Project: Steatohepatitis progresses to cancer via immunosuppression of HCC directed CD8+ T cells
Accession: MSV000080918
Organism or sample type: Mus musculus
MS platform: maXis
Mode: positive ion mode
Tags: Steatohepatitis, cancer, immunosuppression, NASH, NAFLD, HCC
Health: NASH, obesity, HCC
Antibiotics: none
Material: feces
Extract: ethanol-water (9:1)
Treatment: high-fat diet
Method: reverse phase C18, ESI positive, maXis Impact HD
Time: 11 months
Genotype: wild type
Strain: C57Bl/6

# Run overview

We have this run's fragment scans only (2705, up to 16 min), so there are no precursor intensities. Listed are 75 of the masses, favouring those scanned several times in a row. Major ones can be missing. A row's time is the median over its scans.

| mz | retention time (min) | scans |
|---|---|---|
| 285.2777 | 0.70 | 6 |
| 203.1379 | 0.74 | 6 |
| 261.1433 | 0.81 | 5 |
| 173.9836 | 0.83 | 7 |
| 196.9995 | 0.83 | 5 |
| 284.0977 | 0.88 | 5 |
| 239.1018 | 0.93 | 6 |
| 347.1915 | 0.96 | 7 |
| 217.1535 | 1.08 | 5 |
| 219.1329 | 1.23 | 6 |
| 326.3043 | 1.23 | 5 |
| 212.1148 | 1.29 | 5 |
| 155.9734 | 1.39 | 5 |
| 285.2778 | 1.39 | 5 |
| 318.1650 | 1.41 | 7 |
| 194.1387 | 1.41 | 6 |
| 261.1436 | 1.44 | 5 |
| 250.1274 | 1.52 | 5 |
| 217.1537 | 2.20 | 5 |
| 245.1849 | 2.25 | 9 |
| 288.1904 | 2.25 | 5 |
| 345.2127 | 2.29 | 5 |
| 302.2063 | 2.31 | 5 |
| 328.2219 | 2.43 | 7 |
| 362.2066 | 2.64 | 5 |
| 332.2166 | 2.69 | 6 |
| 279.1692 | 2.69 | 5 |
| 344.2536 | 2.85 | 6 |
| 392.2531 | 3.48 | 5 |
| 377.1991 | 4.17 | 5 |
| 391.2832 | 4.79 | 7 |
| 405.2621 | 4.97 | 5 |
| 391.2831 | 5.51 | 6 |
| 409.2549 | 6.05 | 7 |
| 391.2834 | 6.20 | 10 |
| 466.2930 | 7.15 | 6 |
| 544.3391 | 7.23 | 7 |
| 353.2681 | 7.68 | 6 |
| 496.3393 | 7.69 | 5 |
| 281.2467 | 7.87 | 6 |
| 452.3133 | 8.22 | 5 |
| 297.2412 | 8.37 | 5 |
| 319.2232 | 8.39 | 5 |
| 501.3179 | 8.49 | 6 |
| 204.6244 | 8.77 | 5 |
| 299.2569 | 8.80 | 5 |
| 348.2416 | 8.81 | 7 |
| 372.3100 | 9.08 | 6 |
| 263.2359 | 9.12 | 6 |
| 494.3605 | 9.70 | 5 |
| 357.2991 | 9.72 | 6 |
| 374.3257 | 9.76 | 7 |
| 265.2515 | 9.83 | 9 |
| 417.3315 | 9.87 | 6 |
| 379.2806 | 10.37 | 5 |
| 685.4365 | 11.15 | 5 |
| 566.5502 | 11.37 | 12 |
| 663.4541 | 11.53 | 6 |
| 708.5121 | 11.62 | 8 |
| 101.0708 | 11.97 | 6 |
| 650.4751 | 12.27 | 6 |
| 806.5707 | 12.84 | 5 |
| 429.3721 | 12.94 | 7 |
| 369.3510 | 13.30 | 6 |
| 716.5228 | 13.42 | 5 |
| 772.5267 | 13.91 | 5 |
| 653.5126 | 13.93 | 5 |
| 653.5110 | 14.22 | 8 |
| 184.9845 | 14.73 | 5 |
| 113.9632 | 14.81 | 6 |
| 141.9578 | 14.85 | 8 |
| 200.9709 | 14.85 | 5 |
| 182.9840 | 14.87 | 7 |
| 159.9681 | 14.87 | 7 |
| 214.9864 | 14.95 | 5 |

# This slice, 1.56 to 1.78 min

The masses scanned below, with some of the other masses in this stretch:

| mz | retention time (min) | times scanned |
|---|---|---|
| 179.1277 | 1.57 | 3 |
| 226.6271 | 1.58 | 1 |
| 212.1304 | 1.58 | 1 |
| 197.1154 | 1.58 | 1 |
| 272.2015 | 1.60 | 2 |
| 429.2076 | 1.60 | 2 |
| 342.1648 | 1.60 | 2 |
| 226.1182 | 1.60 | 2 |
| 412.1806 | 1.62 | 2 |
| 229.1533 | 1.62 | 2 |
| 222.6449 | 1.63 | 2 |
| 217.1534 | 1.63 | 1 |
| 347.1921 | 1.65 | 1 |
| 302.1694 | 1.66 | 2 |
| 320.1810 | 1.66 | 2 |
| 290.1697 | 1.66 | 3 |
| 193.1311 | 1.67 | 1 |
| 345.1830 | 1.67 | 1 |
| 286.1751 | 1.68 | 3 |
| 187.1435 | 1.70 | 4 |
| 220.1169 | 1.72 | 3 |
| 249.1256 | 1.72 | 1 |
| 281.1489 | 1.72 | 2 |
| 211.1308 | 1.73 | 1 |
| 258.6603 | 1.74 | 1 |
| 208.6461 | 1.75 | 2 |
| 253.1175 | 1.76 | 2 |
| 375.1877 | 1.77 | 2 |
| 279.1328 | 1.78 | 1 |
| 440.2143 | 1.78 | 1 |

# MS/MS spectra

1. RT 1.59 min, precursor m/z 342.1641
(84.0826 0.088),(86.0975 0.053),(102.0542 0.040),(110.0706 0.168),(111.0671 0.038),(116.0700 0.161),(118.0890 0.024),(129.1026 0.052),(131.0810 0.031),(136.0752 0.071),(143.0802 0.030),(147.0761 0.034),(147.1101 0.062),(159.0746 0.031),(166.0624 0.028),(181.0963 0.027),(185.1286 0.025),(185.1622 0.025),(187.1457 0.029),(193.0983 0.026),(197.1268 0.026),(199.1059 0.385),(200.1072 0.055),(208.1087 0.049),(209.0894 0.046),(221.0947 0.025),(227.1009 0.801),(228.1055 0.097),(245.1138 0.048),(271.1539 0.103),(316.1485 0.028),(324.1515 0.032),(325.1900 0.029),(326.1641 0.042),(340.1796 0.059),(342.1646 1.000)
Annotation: C15H24N3O6+; most likely C15H23N3O6 as [M+H]+. No structure assigned.
Peak assignments:
102.0542 C4H8NO2+
110.0706 C5H8N3+
116.0700 C5H10NO2+
129.1026 C6H13N2O+
136.0752 C8H10NO+
147.0761 C5H11N2O3+
199.1059 C9H15N2O3+
227.1009 C10H15N2O4+
245.1138 C10H17N2O5+
271.1539 C14H23O5+
342.1646 C15H24N3O6+ (precursor)

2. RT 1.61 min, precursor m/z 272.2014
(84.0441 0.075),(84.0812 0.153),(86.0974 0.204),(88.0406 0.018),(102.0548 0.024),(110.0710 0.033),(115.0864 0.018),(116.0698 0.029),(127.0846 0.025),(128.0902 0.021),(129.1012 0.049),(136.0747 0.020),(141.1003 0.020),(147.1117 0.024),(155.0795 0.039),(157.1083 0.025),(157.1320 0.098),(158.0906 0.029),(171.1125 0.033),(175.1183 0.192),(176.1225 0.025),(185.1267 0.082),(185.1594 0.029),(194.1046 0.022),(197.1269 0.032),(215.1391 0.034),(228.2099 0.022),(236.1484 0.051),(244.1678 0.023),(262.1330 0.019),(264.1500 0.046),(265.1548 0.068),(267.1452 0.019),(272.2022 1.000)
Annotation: Low-mass fragments fit 84.0812 C5H10N+, 84.0441 C4H6NO+.

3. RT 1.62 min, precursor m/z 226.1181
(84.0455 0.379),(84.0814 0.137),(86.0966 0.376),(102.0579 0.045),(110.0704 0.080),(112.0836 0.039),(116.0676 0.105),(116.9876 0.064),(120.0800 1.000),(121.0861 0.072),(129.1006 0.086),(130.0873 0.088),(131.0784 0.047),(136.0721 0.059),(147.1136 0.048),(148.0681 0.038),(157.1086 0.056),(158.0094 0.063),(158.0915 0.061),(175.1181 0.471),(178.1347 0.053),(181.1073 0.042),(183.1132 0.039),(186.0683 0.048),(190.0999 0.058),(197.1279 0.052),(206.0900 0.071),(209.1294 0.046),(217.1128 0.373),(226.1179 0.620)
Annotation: Low-mass fragments fit 120.0800 C8H10N+, 110.0704 C5H8N3+, 86.0966 C5H12N+, 84.0814 C5H10N+.

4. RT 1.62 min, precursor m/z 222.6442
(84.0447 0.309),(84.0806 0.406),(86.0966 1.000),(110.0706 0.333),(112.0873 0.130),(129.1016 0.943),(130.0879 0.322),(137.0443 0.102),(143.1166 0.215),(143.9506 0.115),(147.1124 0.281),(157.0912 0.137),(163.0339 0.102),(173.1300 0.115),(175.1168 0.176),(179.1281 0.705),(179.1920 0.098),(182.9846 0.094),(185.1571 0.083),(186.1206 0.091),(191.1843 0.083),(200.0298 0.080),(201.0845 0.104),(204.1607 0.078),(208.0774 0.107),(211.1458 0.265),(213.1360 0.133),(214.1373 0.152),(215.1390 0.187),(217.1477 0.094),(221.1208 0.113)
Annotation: Not annotated.

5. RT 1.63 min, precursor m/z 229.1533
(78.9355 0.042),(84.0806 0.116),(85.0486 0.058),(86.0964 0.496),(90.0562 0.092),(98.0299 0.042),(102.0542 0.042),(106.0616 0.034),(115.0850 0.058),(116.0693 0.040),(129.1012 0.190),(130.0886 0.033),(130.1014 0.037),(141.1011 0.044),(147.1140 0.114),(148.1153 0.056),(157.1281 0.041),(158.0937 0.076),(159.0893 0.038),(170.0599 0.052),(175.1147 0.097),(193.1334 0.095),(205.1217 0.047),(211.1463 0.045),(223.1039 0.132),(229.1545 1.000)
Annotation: C11H21N2O3+; most likely C11H20N2O3 as [M+H]+. No structure assigned. Class: Carboxylic acids and derivatives.
Peak assignments:
84.0806 C5H10N+
86.0964 C5H12N+
102.0542 C4H8NO2+
115.0850 C5H11N2O+
116.0693 C5H10NO2+
129.1012 C6H13N2O+
141.1011 C7H13N2O+
193.1334 C11H17N2O+
229.1545 C11H21N2O3+ (precursor)

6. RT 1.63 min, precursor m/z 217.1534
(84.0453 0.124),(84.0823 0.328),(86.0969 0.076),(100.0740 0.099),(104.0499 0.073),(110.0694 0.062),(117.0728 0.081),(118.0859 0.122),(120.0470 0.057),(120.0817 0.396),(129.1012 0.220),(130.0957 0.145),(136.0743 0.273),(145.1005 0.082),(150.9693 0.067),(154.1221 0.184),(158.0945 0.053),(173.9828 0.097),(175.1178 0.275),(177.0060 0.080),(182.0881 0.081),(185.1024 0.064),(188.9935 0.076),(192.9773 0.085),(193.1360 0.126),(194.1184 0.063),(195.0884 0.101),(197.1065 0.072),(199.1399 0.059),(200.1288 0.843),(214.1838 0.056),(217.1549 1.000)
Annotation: C10H21N2O3+; most likely C10H20N2O3 as [M+H]+. No structure assigned.
Peak assignments:
84.0453 C4H6NO+
86.0969 C5H12N+
104.0499 C7H6N+
118.0859 C5H12NO2+
129.1012 C6H13N2O+
136.0743 C8H10NO+
154.1221 C9H16NO+
200.1288 C10H18NO3+
217.1549 C10H21N2O3+ (precursor)

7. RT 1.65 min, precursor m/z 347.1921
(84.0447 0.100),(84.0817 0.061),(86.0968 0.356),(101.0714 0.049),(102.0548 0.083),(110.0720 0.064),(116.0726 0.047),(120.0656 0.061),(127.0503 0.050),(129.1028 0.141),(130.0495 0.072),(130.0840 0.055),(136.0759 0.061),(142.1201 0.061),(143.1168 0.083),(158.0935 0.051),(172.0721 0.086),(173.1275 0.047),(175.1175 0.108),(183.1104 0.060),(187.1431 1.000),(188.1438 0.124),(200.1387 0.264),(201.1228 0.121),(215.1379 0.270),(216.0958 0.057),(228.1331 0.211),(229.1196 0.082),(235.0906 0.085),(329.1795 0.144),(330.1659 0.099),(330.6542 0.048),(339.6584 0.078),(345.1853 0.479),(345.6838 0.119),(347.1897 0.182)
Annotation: Tentatively Ile-Thr-Asn, CCC(C)C(N)C(=O)NC(C(=O)NC(CC(N)=O)C(=O)O)C(C)O or a related isomer (C14H26N4O6, [M+H]+). Class: Polypeptides.
Peak assignments:
84.0447 C4H6NO+
84.0817 C5H10N+
86.0968 C5H12N+
101.0714 C4H9N2O+
102.0548 C4H8NO2+
120.0656 C4H10NO3+
127.0503 C5H7N2O2+
129.1028 C6H13N2O+
130.0495 C5H8NO3+
136.0759 C8H10NO+
143.1168 C7H15N2O+
172.0721 C6H10N3O3+
173.1275 C8H17N2O2+
175.1175 C6H15N4O2+
187.1431 C9H19N2O2+
200.1387 C9H18N3O2+
201.1228 C9H17N2O3+
215.1379 C10H19N2O3+
216.0958 C8H14N3O4+
228.1331 C10H18N3O3+
235.0906 C8H15N2O6+
329.1795 C14H25N4O5+
330.1659 C14H24N3O6+
347.1897 C14H27N4O6+ (precursor)

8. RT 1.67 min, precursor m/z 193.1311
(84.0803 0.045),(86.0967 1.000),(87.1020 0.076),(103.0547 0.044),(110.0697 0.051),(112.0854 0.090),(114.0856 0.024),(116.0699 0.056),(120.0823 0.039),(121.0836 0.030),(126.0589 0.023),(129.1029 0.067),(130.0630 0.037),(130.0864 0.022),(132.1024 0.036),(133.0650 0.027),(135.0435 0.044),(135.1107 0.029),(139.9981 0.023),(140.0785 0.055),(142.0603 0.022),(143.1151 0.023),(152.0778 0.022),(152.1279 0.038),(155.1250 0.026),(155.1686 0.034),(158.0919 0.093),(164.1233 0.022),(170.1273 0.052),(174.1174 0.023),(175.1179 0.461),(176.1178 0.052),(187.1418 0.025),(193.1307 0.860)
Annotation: Appears at about the same time as scan 5, and the two masses fit one molecule, C11H20N2O3, as [M+H]+ there and [M+H-2H2O]+ here. Going by this scan only: Low-mass fragments fit 129.1029 C6H13N2O+, 86.0967 C5H12N+.

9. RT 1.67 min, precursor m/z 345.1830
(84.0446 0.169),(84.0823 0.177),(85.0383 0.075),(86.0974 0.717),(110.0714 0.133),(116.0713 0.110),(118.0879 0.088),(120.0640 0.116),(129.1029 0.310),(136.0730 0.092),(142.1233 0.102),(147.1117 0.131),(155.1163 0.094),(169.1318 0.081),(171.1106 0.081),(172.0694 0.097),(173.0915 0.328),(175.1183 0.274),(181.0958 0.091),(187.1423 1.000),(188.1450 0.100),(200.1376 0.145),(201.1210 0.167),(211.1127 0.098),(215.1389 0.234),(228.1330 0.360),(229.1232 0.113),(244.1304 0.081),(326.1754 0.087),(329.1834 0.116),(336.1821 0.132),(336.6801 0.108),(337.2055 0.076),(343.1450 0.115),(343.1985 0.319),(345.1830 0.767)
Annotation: Low-mass fragments fit 147.1117 C6H15N2O2+, 142.1233 C8H16NO+, 129.1029 C6H13N2O+, 120.0640 C4H10NO3+, 116.0713 C5H10NO2+, 85.0383 C3H5N2O+, 84.0446 C4H6NO+.

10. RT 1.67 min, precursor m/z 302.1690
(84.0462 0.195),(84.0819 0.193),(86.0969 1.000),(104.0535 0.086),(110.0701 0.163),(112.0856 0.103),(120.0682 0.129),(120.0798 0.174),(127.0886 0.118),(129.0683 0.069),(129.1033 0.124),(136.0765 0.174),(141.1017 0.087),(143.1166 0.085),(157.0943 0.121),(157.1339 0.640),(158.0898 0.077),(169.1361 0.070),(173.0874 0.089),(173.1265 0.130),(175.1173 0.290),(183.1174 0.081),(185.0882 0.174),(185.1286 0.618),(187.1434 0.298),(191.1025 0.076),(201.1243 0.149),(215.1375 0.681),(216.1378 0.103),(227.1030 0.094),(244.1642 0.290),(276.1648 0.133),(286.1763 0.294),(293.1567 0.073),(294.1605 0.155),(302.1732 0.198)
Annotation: C13H24N3O5+; most likely C13H23N3O5 as [M+H]+. No structure assigned.
Peak assignments:
86.0969 C5H12N+
110.0701 C5H8N3+
112.0856 C5H10N3+
120.0682 C7H8N2+•
120.0798 C8H10N+
136.0765 C8H10NO+
141.1017 C7H13N2O+
143.1166 C7H15N2O+
157.1339 C8H17N2O+
185.1286 C9H17N2O2+
187.1434 C9H19N2O2+
191.1025 C7H15N2O4+
201.1243 C9H17N2O3+
215.1375 C10H19N2O3+
227.1030 C10H15N2O4+
244.1642 C11H22N3O3+
302.1732 C13H24N3O5+ (precursor)

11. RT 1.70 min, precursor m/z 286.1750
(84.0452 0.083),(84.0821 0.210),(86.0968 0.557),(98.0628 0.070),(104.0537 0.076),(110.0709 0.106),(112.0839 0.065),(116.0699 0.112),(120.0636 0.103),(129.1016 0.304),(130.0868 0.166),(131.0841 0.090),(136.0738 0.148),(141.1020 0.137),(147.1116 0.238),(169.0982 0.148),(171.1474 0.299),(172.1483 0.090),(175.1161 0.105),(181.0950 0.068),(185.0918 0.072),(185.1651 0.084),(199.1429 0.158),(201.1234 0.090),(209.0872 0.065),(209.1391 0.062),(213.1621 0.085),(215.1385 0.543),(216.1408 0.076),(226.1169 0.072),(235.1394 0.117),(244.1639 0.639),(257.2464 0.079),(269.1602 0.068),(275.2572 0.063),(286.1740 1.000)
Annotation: C13H24N3O4+; most likely C13H23N3O4 as [M+H]+. No structure assigned. A better scan would help confirm this.
Structure candidates for C13H23N3O4 [M+H]+, most likely first:
CC(C)CC(N)C(=O)NCC(=O)N1CCCC1C(=O)O 17%
Ile-Gly-Pro, CCC(C)C(N)C(=O)NCC(=O)N1CCCC1C(=O)O 4%
not listed 79%
Peak assignments:
84.0452 C4H6NO+
86.0968 C5H12N+
110.0709 C5H8N3+
116.0699 C5H10NO2+
129.1016 C6H13N2O+
130.0868 C6H12NO2+
131.0841 C10H11+
141.1020 C7H13N2O+
147.1116 C6H15N2O2+
171.1474 C9H19N2O+
185.0918 C8H13N2O3+
185.1651 C10H21N2O+
199.1429 C10H19N2O2+
201.1234 C9H17N2O3+
215.1385 C10H19N2O3+
226.1169 C10H16N3O3+
244.1639 C11H22N3O3+
286.1740 C13H24N3O4+ (precursor)

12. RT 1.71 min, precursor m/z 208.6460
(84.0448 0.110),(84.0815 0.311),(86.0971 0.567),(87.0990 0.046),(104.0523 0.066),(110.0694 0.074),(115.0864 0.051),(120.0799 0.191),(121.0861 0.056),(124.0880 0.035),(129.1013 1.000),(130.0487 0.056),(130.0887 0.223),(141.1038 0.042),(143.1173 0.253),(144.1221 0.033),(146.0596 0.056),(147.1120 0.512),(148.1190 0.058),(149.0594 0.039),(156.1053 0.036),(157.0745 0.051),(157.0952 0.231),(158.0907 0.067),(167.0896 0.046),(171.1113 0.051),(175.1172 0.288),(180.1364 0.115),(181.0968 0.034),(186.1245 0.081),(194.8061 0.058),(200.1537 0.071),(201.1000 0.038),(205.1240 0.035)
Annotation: No confident match or formula.

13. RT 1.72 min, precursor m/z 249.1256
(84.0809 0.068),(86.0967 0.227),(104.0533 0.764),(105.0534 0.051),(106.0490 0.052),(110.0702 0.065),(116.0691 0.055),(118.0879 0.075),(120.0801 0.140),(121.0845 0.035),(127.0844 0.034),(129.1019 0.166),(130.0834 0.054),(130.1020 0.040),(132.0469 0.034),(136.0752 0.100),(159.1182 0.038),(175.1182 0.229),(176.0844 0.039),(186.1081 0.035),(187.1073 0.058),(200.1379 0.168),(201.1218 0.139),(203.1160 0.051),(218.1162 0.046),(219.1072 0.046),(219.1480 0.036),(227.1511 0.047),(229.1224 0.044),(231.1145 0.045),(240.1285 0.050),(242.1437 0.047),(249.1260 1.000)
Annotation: Tentatively met-val, CSCCC(N)C(=O)NC(C(=O)O)C(C)C or a related isomer (C10H20N2O3S, [M+H]+). Class: Carboxylic acids and derivatives.
Peak assignments:
84.0809 C5H10N+
86.0967 C5H12N+
104.0533 C4H10NS+
105.0534 C4H9O3+
106.0490 C3H8NO3+
116.0691 C5H10NO2+
120.0801 C8H10N+
129.1019 C6H13N2O+
132.0469 C5H10NOS+
136.0752 C8H10NO+
187.1073 C8H15N2O3+
201.1218 C9H17N2O3+
231.1145 C10H19N2O2S+
249.1260 C10H21N2O3S+ (precursor)

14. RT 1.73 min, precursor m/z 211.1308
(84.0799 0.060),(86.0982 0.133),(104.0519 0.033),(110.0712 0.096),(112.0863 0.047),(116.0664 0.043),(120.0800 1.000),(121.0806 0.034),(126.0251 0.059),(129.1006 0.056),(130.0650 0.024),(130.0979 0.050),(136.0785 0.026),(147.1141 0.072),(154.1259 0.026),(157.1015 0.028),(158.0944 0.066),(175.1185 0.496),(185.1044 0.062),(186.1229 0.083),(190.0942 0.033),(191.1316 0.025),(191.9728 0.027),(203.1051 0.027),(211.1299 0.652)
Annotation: Unknown.

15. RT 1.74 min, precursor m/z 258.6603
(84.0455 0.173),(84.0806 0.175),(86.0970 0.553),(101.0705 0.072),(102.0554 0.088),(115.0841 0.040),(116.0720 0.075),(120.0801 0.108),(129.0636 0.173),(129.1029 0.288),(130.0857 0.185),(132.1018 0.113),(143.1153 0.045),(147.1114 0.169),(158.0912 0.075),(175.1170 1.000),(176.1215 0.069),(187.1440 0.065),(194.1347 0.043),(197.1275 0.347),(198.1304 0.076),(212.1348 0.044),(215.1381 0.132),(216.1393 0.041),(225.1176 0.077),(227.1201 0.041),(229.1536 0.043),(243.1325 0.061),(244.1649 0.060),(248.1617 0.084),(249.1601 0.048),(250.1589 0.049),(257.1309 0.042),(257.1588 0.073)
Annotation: No confident match or formula.

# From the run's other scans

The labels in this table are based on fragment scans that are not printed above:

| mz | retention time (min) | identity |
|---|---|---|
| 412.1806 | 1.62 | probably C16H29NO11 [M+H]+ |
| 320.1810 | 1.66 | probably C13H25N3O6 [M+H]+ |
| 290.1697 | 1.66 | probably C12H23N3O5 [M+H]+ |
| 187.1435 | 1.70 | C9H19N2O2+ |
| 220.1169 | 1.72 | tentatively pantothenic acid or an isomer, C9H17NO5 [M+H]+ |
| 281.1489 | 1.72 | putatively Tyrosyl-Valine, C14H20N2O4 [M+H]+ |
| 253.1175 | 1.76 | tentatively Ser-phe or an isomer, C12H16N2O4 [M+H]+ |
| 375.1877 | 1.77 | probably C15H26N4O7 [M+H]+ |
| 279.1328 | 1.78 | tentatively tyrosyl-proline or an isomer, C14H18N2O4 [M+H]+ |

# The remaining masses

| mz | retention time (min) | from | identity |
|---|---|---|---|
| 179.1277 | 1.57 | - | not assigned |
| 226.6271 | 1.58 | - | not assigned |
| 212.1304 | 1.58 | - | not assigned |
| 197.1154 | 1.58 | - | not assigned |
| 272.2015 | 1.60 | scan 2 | not assigned |
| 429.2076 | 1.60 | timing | probably [M+NH4]+ of the molecule that gives 412.1806 (C16H29NO11) |
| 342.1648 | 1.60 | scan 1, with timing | probably C15H23N3O6 [M+H]+, though it may just be [M+Na]+ of the molecule that gives 320.1810 (C13H25N3O6) |
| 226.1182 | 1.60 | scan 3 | not assigned |
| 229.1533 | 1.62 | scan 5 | probably C11H20N2O3 [M+H]+ |
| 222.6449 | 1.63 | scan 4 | not assigned |
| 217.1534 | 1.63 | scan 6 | probably C10H20N2O3 [M+H]+ |
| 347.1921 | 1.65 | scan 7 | tentatively Ile-Thr-Asn or an isomer, C14H26N4O6 [M+H]+ |
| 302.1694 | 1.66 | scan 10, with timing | probably [M+H-H2O]+ of the molecule that gives 320.1810 (C13H25N3O6) |
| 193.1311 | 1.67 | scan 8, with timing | probably [M+H-2H2O]+ of the molecule that gives 229.1533 (C11H20N2O3) |
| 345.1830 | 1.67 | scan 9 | not assigned |
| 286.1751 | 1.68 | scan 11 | probably C13H23N3O4 [M+H]+ |
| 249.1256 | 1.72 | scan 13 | tentatively met-val or an isomer, C10H20N2O3S [M+H]+ |
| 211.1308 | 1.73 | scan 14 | not assigned |
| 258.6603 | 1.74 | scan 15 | not assigned |
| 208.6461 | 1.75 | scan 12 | not assigned |
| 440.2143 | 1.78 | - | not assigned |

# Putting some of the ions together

- At 1.62 min, 2 masses probably come from one molecule, C16H29NO11: 412.1806 [M+H]+ and 429.2076 [M+NH4]+.
- At 1.62 min, 2 masses probably come from one molecule, C11H20N2O3: 229.1533 [M+H]+ and 193.1311 [M+H-2H2O]+.
- At 1.66 min, 2 masses probably come from one molecule, C13H25N3O6: 320.1810 [M+H]+ and 302.1694 [M+H-H2O]+.